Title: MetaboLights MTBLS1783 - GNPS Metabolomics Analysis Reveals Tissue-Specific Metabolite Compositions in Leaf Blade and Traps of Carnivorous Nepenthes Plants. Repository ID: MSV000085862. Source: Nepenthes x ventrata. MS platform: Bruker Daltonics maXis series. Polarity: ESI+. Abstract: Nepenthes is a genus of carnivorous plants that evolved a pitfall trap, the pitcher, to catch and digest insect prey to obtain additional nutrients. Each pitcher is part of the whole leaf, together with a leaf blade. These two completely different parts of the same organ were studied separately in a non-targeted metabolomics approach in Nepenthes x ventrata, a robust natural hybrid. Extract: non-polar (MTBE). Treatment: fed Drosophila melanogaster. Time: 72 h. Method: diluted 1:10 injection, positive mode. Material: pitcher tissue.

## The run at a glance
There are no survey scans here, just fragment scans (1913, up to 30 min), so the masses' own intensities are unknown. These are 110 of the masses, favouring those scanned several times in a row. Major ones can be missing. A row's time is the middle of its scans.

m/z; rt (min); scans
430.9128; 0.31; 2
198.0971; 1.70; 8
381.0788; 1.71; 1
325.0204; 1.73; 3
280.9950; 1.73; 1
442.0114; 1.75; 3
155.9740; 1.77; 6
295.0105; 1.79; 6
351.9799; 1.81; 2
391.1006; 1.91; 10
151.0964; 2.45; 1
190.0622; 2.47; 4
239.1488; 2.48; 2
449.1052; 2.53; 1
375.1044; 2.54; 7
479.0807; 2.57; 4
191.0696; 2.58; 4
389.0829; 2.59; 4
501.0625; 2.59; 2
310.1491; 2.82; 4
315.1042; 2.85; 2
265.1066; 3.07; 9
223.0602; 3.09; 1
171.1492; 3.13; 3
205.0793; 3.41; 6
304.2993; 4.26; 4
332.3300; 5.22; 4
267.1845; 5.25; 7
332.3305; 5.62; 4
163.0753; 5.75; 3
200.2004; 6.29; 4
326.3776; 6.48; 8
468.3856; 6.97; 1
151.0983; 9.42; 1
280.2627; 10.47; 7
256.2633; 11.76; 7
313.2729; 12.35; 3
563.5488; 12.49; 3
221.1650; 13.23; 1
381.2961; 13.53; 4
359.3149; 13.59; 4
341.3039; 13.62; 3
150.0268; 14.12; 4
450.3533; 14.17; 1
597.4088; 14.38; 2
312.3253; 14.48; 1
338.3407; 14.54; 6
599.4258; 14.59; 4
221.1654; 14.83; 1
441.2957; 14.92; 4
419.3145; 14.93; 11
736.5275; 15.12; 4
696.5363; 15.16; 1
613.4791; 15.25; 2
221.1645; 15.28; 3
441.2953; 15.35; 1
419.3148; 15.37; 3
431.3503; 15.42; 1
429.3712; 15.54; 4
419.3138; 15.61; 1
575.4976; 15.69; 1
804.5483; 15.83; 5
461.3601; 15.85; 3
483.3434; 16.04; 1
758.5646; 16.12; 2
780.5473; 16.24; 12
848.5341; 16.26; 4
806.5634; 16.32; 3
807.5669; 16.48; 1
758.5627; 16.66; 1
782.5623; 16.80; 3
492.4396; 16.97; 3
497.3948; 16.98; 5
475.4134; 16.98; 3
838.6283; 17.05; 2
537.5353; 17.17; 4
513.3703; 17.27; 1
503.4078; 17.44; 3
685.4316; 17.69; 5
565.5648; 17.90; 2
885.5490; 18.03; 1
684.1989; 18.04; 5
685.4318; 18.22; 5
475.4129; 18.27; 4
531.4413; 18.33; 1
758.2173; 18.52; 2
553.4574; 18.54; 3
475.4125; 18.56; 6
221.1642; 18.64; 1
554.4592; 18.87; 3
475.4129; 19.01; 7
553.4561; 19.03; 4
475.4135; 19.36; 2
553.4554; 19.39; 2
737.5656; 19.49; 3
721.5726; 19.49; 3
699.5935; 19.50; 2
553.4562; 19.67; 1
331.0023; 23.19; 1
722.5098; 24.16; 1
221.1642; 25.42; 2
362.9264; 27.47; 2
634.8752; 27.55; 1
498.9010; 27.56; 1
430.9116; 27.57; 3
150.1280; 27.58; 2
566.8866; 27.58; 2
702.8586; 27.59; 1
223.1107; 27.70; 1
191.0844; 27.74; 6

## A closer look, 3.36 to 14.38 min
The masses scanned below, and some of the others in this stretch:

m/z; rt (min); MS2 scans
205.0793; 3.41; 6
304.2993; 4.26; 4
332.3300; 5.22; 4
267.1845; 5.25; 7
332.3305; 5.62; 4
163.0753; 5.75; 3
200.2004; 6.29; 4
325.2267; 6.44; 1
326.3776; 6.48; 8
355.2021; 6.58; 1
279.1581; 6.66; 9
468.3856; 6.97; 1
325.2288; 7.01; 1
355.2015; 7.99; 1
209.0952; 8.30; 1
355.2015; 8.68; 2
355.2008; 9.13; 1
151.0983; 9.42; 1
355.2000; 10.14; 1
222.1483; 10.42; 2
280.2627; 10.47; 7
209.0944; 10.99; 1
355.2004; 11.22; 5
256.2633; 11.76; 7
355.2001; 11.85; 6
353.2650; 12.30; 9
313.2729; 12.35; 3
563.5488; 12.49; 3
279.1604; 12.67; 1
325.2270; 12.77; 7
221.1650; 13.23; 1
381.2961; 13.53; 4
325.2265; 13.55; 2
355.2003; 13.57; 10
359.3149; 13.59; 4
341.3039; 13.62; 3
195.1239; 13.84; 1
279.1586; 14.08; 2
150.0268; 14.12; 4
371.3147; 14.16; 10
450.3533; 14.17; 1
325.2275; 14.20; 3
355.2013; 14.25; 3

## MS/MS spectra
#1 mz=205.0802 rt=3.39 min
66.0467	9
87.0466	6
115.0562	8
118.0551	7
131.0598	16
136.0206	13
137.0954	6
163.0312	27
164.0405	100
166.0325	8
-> Low-mass fragments fit 131.0598 C8H7N2+.

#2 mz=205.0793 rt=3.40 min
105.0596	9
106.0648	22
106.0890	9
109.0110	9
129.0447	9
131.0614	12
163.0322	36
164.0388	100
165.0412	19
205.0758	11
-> Ion formula C11H13N2S+; adduct and structure open. A better scan would help confirm this.

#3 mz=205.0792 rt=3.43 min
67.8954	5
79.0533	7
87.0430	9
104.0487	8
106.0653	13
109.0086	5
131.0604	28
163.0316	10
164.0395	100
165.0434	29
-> C11H13N2S+; most likely C11H12N2S as [M+H]+. No structure assigned. A better scan would help confirm this.
Chance of each structure for C11H12N2S [M+H]+: 1-methyl-2-prop-2-enylsulfanylbenzimidazole, C=CCSc1nc2ccccc2n1C 19%; other 81%
Peak formulas, by exact mass: 164.0395: C8H8N2S+•; 163.0316: C8H7N2S+ (loss of C3H6); 131.0604: C8H7N2+ (loss of C3H6S); 106.0653: C7H8N+ (loss of C4H5NS); 104.0487: C7H6N+; 79.0533: C6H7+

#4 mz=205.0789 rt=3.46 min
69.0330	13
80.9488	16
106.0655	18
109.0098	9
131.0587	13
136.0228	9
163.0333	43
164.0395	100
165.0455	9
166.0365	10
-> C11H13N2S+; most likely C11H12N2S as [M+H]+. No structure assigned. A better scan would help confirm this.
Chance of each structure for C11H12N2S [M+H]+: 1-methyl-2-prop-2-enylsulfanylbenzimidazole, C=CCSc1nc2ccccc2n1C 19%; other 81%
Peak formulas, by exact mass: 164.0395: C8H8N2S+•; 109.0098: C6H5S+ (loss of C5H8N2); 106.0655: C7H8N+ (loss of C4H5NS)

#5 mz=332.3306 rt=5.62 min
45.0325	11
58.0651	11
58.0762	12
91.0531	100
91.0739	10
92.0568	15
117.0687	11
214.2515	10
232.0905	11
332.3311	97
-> Ion formula C23H42N+; adduct and structure open. Class: Benzene and substituted derivatives.
Peak formulas, by exact mass: 332.3311: C23H42N+ (precursor); 214.2515: C14H32N+; 117.0687: C9H9+; 91.0531: C7H7+; 58.0651: C3H8N+

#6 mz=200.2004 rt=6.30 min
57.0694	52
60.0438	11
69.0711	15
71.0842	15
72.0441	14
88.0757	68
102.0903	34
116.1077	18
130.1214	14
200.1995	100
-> C12H26NO+; most likely C12H25NO as [M+H]+. No structure assigned.
Chance of each structure for C12H25NO [M+H]+: Dodecanamide, CCCCCCCCCCCC(N)=O 46%; other 54%
Peak formulas, by exact mass: 200.1995: C12H26NO+ (precursor); 116.1077: C6H14NO+ (loss of C6H12); 102.0903: C5H12NO+ (loss of C7H14); 88.0757: C4H10NO+; 72.0441: C3H6NO+; 60.0438: C2H6NO+; 57.0694: C4H9+

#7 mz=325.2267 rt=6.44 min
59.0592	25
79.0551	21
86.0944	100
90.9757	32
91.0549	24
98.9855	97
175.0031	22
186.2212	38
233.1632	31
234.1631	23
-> Ion formula C21H29N2O+; adduct and structure open. Some main peaks are unassigned, so the spectrum may be mixed.

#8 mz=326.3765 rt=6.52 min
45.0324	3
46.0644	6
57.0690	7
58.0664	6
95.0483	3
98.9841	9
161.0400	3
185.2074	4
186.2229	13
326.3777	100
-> Ion formula probably C22H48N+.

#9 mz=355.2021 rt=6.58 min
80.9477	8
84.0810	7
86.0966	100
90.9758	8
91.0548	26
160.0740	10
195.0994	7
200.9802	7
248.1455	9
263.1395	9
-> Ion formula probably C21H27N2O3+. A better scan would help confirm this.
Peak formulas, by exact mass: 263.1395: C14H19N2O3+ (loss of C7H8); 91.0548: C7H7+; 86.0966: C5H12N+; 84.0810: C5H10N+

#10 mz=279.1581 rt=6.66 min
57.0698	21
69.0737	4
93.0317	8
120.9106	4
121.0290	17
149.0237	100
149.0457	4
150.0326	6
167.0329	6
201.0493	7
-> C16H23O4+; most likely C16H22O4 as [M+H]+. No structure assigned. Class: Benzene and substituted derivatives.
Chance of each structure for C16H22O4 [M+H]+: Diisobutyl phthalate, CC(C)COC(=O)c1ccccc1C(=O)OCC(C)C 13%; Dibutyl phthalate, CCCCOC(=O)c1ccccc1C(=O)OCCCC 9%; Octyl hydrogen phthalate, CCCCCCCCOC(=O)c1ccccc1C(=O)O 4%; other 74%
Peak formulas, by exact mass: 167.0329: C8H7O4+; 149.0237: C8H5O3+; 121.0290: C7H5O2+; 57.0698: C4H9+

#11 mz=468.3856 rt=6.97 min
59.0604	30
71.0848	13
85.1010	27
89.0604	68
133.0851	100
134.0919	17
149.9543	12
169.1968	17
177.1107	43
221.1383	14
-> Ion formula probably C24H54NO7+. The call may need more than this one scan.
Peak formulas, by exact mass: 85.1010: C6H13+; 71.0848: C5H11+

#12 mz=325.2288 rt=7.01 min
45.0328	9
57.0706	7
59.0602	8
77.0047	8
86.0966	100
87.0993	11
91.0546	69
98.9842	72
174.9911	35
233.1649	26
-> Low-mass fragments fit 91.0546 C7H7+, 86.0966 C5H12N+, 59.0602 C2H7N2+, 45.0328 C2H5O+. Commonly read as 91.0546 (benzyl or tropylium), 86.0966 (leucine or isoleucine immonium), though other structures fit.

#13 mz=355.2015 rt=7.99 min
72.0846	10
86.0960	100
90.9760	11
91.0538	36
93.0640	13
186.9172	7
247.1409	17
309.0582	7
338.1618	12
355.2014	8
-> Ion formula probably C21H27N2O3+. A better scan would help confirm this.
Peak formulas, by exact mass: 355.2014: C21H27N2O3+ (precursor); 91.0538: C7H7+; 86.0960: C5H12N+

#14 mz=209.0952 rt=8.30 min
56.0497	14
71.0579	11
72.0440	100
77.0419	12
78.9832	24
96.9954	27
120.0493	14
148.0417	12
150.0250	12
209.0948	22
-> Ion formula probably C7H17N2O3S+. The call may need more than this one scan.
Peak formulas, by exact mass: 209.0948: C7H17N2O3S+ (precursor); 148.0417: C5H10NO2S+ (loss of C2H7NO); 96.9954: CH5O3S+; 77.0419: C3H9S+; 72.0440: C3H6NO+; 56.0497: C3H6N+

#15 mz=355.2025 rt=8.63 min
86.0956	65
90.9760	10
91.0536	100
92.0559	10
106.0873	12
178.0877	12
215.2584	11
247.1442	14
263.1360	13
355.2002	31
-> Ion formula probably C21H27N2O3+. A better scan would help confirm this.
Peak formulas, by exact mass: 355.2002: C21H27N2O3+ (precursor); 247.1442: C14H19N2O2+; 91.0536: C7H7+; 86.0956: C5H12N+

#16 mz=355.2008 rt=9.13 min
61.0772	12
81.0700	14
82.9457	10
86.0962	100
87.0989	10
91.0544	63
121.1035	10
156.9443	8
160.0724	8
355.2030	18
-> Ion formula probably C21H27N2O3+. A better scan would help confirm this.
Peak formulas, by exact mass: 355.2030: C21H27N2O3+ (precursor); 91.0544: C7H7+; 86.0962: C5H12N+; 81.0700: C6H9+

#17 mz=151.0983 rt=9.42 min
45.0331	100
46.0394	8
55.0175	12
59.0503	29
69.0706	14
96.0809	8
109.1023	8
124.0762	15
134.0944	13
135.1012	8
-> Low-mass fragments fit 96.0809 C6H10N+.

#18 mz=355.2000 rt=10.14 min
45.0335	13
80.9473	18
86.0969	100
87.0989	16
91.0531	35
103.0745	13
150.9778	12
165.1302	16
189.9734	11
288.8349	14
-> Ion formula probably C21H27N2O3+.
Peak formulas, by exact mass: 103.0745: C5H11O2+; 91.0531: C7H7+; 86.0969: C5H12N+; 45.0335: C2H5O+

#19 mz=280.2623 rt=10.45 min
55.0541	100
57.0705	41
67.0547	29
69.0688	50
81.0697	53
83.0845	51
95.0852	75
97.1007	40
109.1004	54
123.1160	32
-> Tentatively the lipid FA 18:2 amide (C18H33NO, [M+H]+).
Peak formulas, by exact mass: 123.1160: C9H15+; 109.1004: C8H13+; 97.1007: C7H13+; 95.0852: C7H11+; 83.0845: C6H11+; 81.0697: C6H9+; 69.0688: C5H9+; 67.0547: C5H7+; 57.0705: C4H9+; 55.0541: C4H7+

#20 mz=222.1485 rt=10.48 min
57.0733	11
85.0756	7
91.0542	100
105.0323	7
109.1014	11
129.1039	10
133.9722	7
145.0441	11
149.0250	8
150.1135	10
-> Ion formula C13H20NO2+; adduct and structure open.
Peak formulas, by exact mass: 109.1014: C8H13+; 91.0542: C7H7+

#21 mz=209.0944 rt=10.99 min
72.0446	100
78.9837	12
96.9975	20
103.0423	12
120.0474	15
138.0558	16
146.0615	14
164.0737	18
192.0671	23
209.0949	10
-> Ion formula probably C7H17N2O3S+. The call may need more than this one scan.
Peak formulas, by exact mass: 209.0949: C7H17N2O3S+ (precursor); 164.0737: C6H14NO2S+ (loss of CH3NO); 120.0474: C4H10NOS+ (loss of C3H7NO2); 103.0423: C7H5N+•; 96.9975: C4H3NS+•; 78.9837: CH3O2S+; 72.0446: C3H6NO+

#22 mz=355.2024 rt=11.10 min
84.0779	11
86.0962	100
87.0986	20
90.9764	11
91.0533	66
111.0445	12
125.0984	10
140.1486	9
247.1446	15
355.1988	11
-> Ion formula C21H27N2O3+; adduct and structure open. A better scan would help confirm this.
Peak formulas, by exact mass: 355.1988: C21H27N2O3+ (precursor); 247.1446: C14H19N2O2+; 111.0445: C6H7O2+; 91.0533: C7H7+; 86.0962: C5H12N+

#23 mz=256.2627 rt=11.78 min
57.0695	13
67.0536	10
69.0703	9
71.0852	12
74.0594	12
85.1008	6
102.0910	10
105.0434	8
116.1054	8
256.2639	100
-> C16H34NO+; most likely C16H33NO as [M+H]+. No structure assigned.

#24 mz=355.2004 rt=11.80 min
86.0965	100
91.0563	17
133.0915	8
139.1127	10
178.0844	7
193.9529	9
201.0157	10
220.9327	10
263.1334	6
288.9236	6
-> Ion formula probably C21H27N2O3+.
Peak formulas, by exact mass: 86.0965: C5H12N+

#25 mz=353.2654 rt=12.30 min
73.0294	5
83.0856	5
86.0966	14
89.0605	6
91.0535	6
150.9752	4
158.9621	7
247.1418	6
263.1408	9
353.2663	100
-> Low-mass fragments fit 91.0535 C7H7+, 86.0966 C5H12N+, 83.0856 C6H11+. Commonly read as 91.0535 (benzyl or tropylium), 86.0966 (leucine or isoleucine immonium), though other structures fit.

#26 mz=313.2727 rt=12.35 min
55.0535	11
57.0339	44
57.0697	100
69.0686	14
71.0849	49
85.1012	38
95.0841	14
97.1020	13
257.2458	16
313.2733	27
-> Tentatively the lipid MG 16:0 (C19H38O4, [M+H-H2O]+).
Peak formulas, by exact mass: 313.2733: C19H37O3+ (precursor); 85.1012: C6H13+; 71.0849: C5H11+; 57.0697: C4H9+; 57.0339: C3H5O+; 55.0535: C4H7+

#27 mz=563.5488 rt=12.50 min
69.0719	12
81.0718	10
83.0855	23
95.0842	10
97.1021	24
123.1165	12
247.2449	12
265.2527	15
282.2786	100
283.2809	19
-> Ion formula probably C36H71N2O2+.
Peak formulas, by exact mass: 282.2786: C18H36NO+; 265.2527: C18H33O+; 123.1165: C9H15+; 83.0855: C6H11+

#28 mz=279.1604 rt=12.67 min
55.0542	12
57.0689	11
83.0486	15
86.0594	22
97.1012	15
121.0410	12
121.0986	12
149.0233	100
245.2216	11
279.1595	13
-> Low-mass fragments fit 97.1012 C7H13+, 55.0542 C4H7+.

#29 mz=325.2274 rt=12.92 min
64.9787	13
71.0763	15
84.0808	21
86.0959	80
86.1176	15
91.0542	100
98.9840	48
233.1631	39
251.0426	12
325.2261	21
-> Likely Denatonium, CC[N+](CC)(CC(=O)Nc1c(C)cccc1C)Cc1ccccc1 (C21H29N2O, [M]+). A better scan would help confirm this.
Chance of each structure for C21H29N2O [M]+: Denatonium, CC[N+](CC)(CC(=O)Nc1c(C)cccc1C)Cc1ccccc1 78%; other 22%
Peak formulas, by exact mass: 325.2261: C21H29N2O+ (precursor); 91.0542: C7H7+ benzyl/tropylium; 86.0959: C5H12N+; 84.0808: C5H10N+

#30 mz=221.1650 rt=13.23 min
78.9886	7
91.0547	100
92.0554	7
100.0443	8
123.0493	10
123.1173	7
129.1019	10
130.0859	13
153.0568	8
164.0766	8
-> Ion formula probably C13H21N2O+. The call may need more than this one scan.
Peak formulas, by exact mass: 129.1019: C6H13N2O+ (loss of C7H8); 123.1173: C9H15+ (loss of C4H6N2O); 91.0547: C7H7+

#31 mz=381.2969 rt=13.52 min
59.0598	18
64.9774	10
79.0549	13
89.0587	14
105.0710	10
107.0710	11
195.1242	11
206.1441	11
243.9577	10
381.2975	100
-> Ion formula C21H42NaO4+; adduct and structure open. Another ion of the same compound would help confirm this.

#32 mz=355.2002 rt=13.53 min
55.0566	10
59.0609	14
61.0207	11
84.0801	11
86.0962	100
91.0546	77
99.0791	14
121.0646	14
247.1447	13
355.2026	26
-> Ion formula C21H27N2O3+; adduct and structure open.
Peak formulas, by exact mass: 355.2026: C21H27N2O3+ (precursor); 247.1447: C14H19N2O2+; 121.0646: C8H9O+; 91.0546: C7H7+; 86.0962: C5H12N+; 84.0801: C5H10N+; 59.0609: C2H7N2+

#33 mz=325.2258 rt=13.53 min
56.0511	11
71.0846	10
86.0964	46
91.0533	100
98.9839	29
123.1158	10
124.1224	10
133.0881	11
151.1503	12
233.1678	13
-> Ion formula C21H29N2O+; adduct and structure open. Class: Carboxylic acids and derivatives.
Peak formulas, by exact mass: 123.1158: C9H15+; 91.0533: C7H7+; 86.0964: C5H12N+; 71.0846: C5H11+

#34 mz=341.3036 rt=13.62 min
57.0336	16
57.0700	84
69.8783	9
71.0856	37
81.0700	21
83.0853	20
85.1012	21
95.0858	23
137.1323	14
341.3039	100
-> Ion formula C21H41O3+; adduct and structure open. Class: Glycerolipids.
Peak formulas, by exact mass: 341.3039: C21H41O3+ (precursor); 137.1323: C10H17+; 95.0858: C7H11+; 85.1012: C6H13+; 83.0853: C6H11+; 81.0700: C6H9+; 71.0856: C5H11+; 57.0700: C4H9+; 57.0336: C3H5O+

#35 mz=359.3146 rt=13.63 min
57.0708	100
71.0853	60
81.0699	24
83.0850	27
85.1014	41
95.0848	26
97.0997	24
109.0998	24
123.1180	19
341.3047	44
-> Likely the lipid MG 18:0 (C21H42O4, [M+H]+).
Peak formulas, by exact mass: 341.3047: C21H41O3+ (loss of H2O); 95.0848: C7H11+; 85.1014: C6H13+; 83.0850: C6H11+; 81.0699: C6H9+; 71.0853: C5H11+

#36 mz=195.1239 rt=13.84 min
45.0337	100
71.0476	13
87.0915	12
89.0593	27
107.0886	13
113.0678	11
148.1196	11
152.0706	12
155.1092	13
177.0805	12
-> Low-mass fragments fit 152.0706 C8H10NO2+, 89.0593 C4H9O2+, 87.0915 C4H11N2+, 45.0337 C2H5O+. Commonly read as 89.0593 (polyethylene glycol unit), though other structures fit.

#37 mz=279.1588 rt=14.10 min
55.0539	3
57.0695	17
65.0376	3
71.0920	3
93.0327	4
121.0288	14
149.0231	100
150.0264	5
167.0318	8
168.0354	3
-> C16H23O4+; most likely C16H22O4 as [M+H]+. No structure assigned.
Peak formulas, by exact mass: 149.0231: C8H5O3+; 121.0288: C7H5O2+; 57.0695: C4H9+

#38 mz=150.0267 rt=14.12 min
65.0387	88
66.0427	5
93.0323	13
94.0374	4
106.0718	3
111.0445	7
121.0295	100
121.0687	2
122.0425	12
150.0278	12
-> Unassigned.

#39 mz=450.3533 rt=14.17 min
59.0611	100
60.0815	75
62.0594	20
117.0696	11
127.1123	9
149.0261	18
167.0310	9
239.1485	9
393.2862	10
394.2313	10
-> Low-mass fragments fit 117.0696 C9H9+, 62.0594 C2H8NO+.

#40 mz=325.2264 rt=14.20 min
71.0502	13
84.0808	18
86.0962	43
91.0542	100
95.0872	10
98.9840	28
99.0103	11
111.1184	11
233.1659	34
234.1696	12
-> Likely Denatonium, CC[N+](CC)(CC(=O)Nc1c(C)cccc1C)Cc1ccccc1 (C21H29N2O, [M]+). Class: Carboxylic acids and derivatives.
Chance of each structure for C21H29N2O [M]+: Denatonium, CC[N+](CC)(CC(=O)Nc1c(C)cccc1C)Cc1ccccc1 85%; other 15%
Peak formulas, by exact mass: 91.0542: C7H7+ benzyl/tropylium; 86.0962: C5H12N+; 84.0808: C5H10N+

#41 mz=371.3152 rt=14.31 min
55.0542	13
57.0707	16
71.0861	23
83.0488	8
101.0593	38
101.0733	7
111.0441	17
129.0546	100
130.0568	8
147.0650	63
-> Likely Di(2-ethylhexyl) adipate, CCCCC(CC)COC(=O)CCCCC(=O)OCC(CC)CCCC (C22H42O4, [M+H]+). Class: Fatty Acyls.
Chance of each structure for C22H42O4 [M+H]+: Di(2-ethylhexyl) adipate, CCCCC(CC)COC(=O)CCCCC(=O)OCC(CC)CCCC 86%; other 14%
Peak formulas, by exact mass: 147.0650: C6H11O4+; 129.0546: C6H9O3+; 111.0441: C6H7O2+; 101.0593: C5H9O2+; 83.0488: C5H7O+; 71.0861: C5H11+; 57.0707: C4H9+ (piece *CCCC); 55.0542: C4H7+

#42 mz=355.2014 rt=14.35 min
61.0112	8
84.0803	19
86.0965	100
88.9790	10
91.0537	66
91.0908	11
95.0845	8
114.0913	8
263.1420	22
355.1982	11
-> Ion formula probably C21H27N2O3+. A better scan would help confirm this.
Peak formulas, by exact mass: 355.1982: C21H27N2O3+ (precursor); 263.1420: C19H19O+ (loss of C2H8N2O2); 114.0913: C6H12NO+; 95.0845: C7H11+; 91.0537: C7H7+; 86.0965: C5H12N+; 84.0803: C5H10N+

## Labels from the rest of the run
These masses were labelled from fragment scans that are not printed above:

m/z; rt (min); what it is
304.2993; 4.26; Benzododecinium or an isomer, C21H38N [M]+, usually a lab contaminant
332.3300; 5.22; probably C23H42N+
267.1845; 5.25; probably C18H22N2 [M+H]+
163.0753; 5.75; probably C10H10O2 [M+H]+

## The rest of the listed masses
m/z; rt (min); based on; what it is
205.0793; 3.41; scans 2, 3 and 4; probably C11H12N2S [M+H]+
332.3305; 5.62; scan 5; C23H42N+
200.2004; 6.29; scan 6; probably C12H25NO [M+H]+
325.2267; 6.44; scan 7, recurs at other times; probably C21H29N2O+ (the spectrum may be mixed) (perhaps background, or a peak's tail)
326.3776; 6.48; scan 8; tentatively C22H48N+
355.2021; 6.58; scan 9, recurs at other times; tentatively C21H27N2O3+ (perhaps background, or a peak's tail)
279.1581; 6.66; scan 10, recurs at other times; probably C16H22O4 [M+H]+ (perhaps background, or a peak's tail)
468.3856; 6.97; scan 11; tentatively C24H54NO7+
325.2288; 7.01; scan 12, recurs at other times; no label (perhaps background, or a peak's tail)
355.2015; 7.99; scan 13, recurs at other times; tentatively C21H27N2O3+ (perhaps background, or a peak's tail)
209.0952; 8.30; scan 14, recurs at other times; tentatively C7H17N2O3S+ (perhaps background, or a peak's tail)
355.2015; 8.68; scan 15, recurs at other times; tentatively C21H27N2O3+ (perhaps background, or a peak's tail)
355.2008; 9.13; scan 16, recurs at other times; tentatively C21H27N2O3+ (perhaps background, or a peak's tail)
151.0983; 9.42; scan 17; no label
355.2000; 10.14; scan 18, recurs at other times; tentatively C21H27N2O3+ (perhaps background, or a peak's tail)
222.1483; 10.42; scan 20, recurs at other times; C13H20NO2+ (perhaps background, or a peak's tail)
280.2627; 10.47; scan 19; tentatively FA 18:2 amide, C18H33NO [M+H]+
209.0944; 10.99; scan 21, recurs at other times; tentatively C7H17N2O3S+ (perhaps background, or a peak's tail)
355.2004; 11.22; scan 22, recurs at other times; probably C21H27N2O3+ (perhaps background, or a peak's tail)
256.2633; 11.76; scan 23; probably C16H33NO [M+H]+
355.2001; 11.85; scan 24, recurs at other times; tentatively C21H27N2O3+ (perhaps background, or a peak's tail)
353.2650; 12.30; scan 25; no label
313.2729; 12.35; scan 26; tentatively MG 16:0, C19H38O4 [M+H-H2O]+
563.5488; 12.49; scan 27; tentatively C36H71N2O2+
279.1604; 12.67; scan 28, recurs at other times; no label (perhaps background, or a peak's tail)
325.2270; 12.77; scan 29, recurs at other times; likely Denatonium, C21H29N2O [M]+, usually a lab contaminant (perhaps background, or a peak's tail)
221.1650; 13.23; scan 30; tentatively C13H21N2O+
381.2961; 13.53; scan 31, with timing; probably [M+Na]+ of the molecule that gives 359.3149 (likely MG 18:0)
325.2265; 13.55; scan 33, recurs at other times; C21H29N2O+ (perhaps background, or a peak's tail)
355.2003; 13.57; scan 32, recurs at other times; C21H27N2O3+ (perhaps background, or a peak's tail)
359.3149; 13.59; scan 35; likely MG 18:0, C21H42O4 [M+H]+
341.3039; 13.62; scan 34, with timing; probably [M+H-H2O]+ of the molecule that gives 359.3149 (likely MG 18:0)
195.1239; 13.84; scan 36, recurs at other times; no label (perhaps background, or a peak's tail)
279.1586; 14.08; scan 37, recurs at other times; probably C16H22O4 [M+H]+ (perhaps background, or a peak's tail)
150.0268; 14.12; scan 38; no label
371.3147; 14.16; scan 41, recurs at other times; likely Di(2-ethylhexyl) adipate, C22H42O4 [M+H]+, usually a lab contaminant (perhaps background, or a peak's tail)
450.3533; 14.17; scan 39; no label
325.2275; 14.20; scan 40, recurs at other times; likely Denatonium, C21H29N2O [M]+, usually a lab contaminant (perhaps background, or a peak's tail)
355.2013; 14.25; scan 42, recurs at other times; tentatively C21H27N2O3+ (perhaps background, or a peak's tail)

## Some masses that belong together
- At 13.59 min, 3 masses probably come from one molecule, likely MG 18:0 (C21H42O4): 359.3149 [M+H]+, 381.2961 [M+Na]+ and 341.3039 [M+H-H2O]+.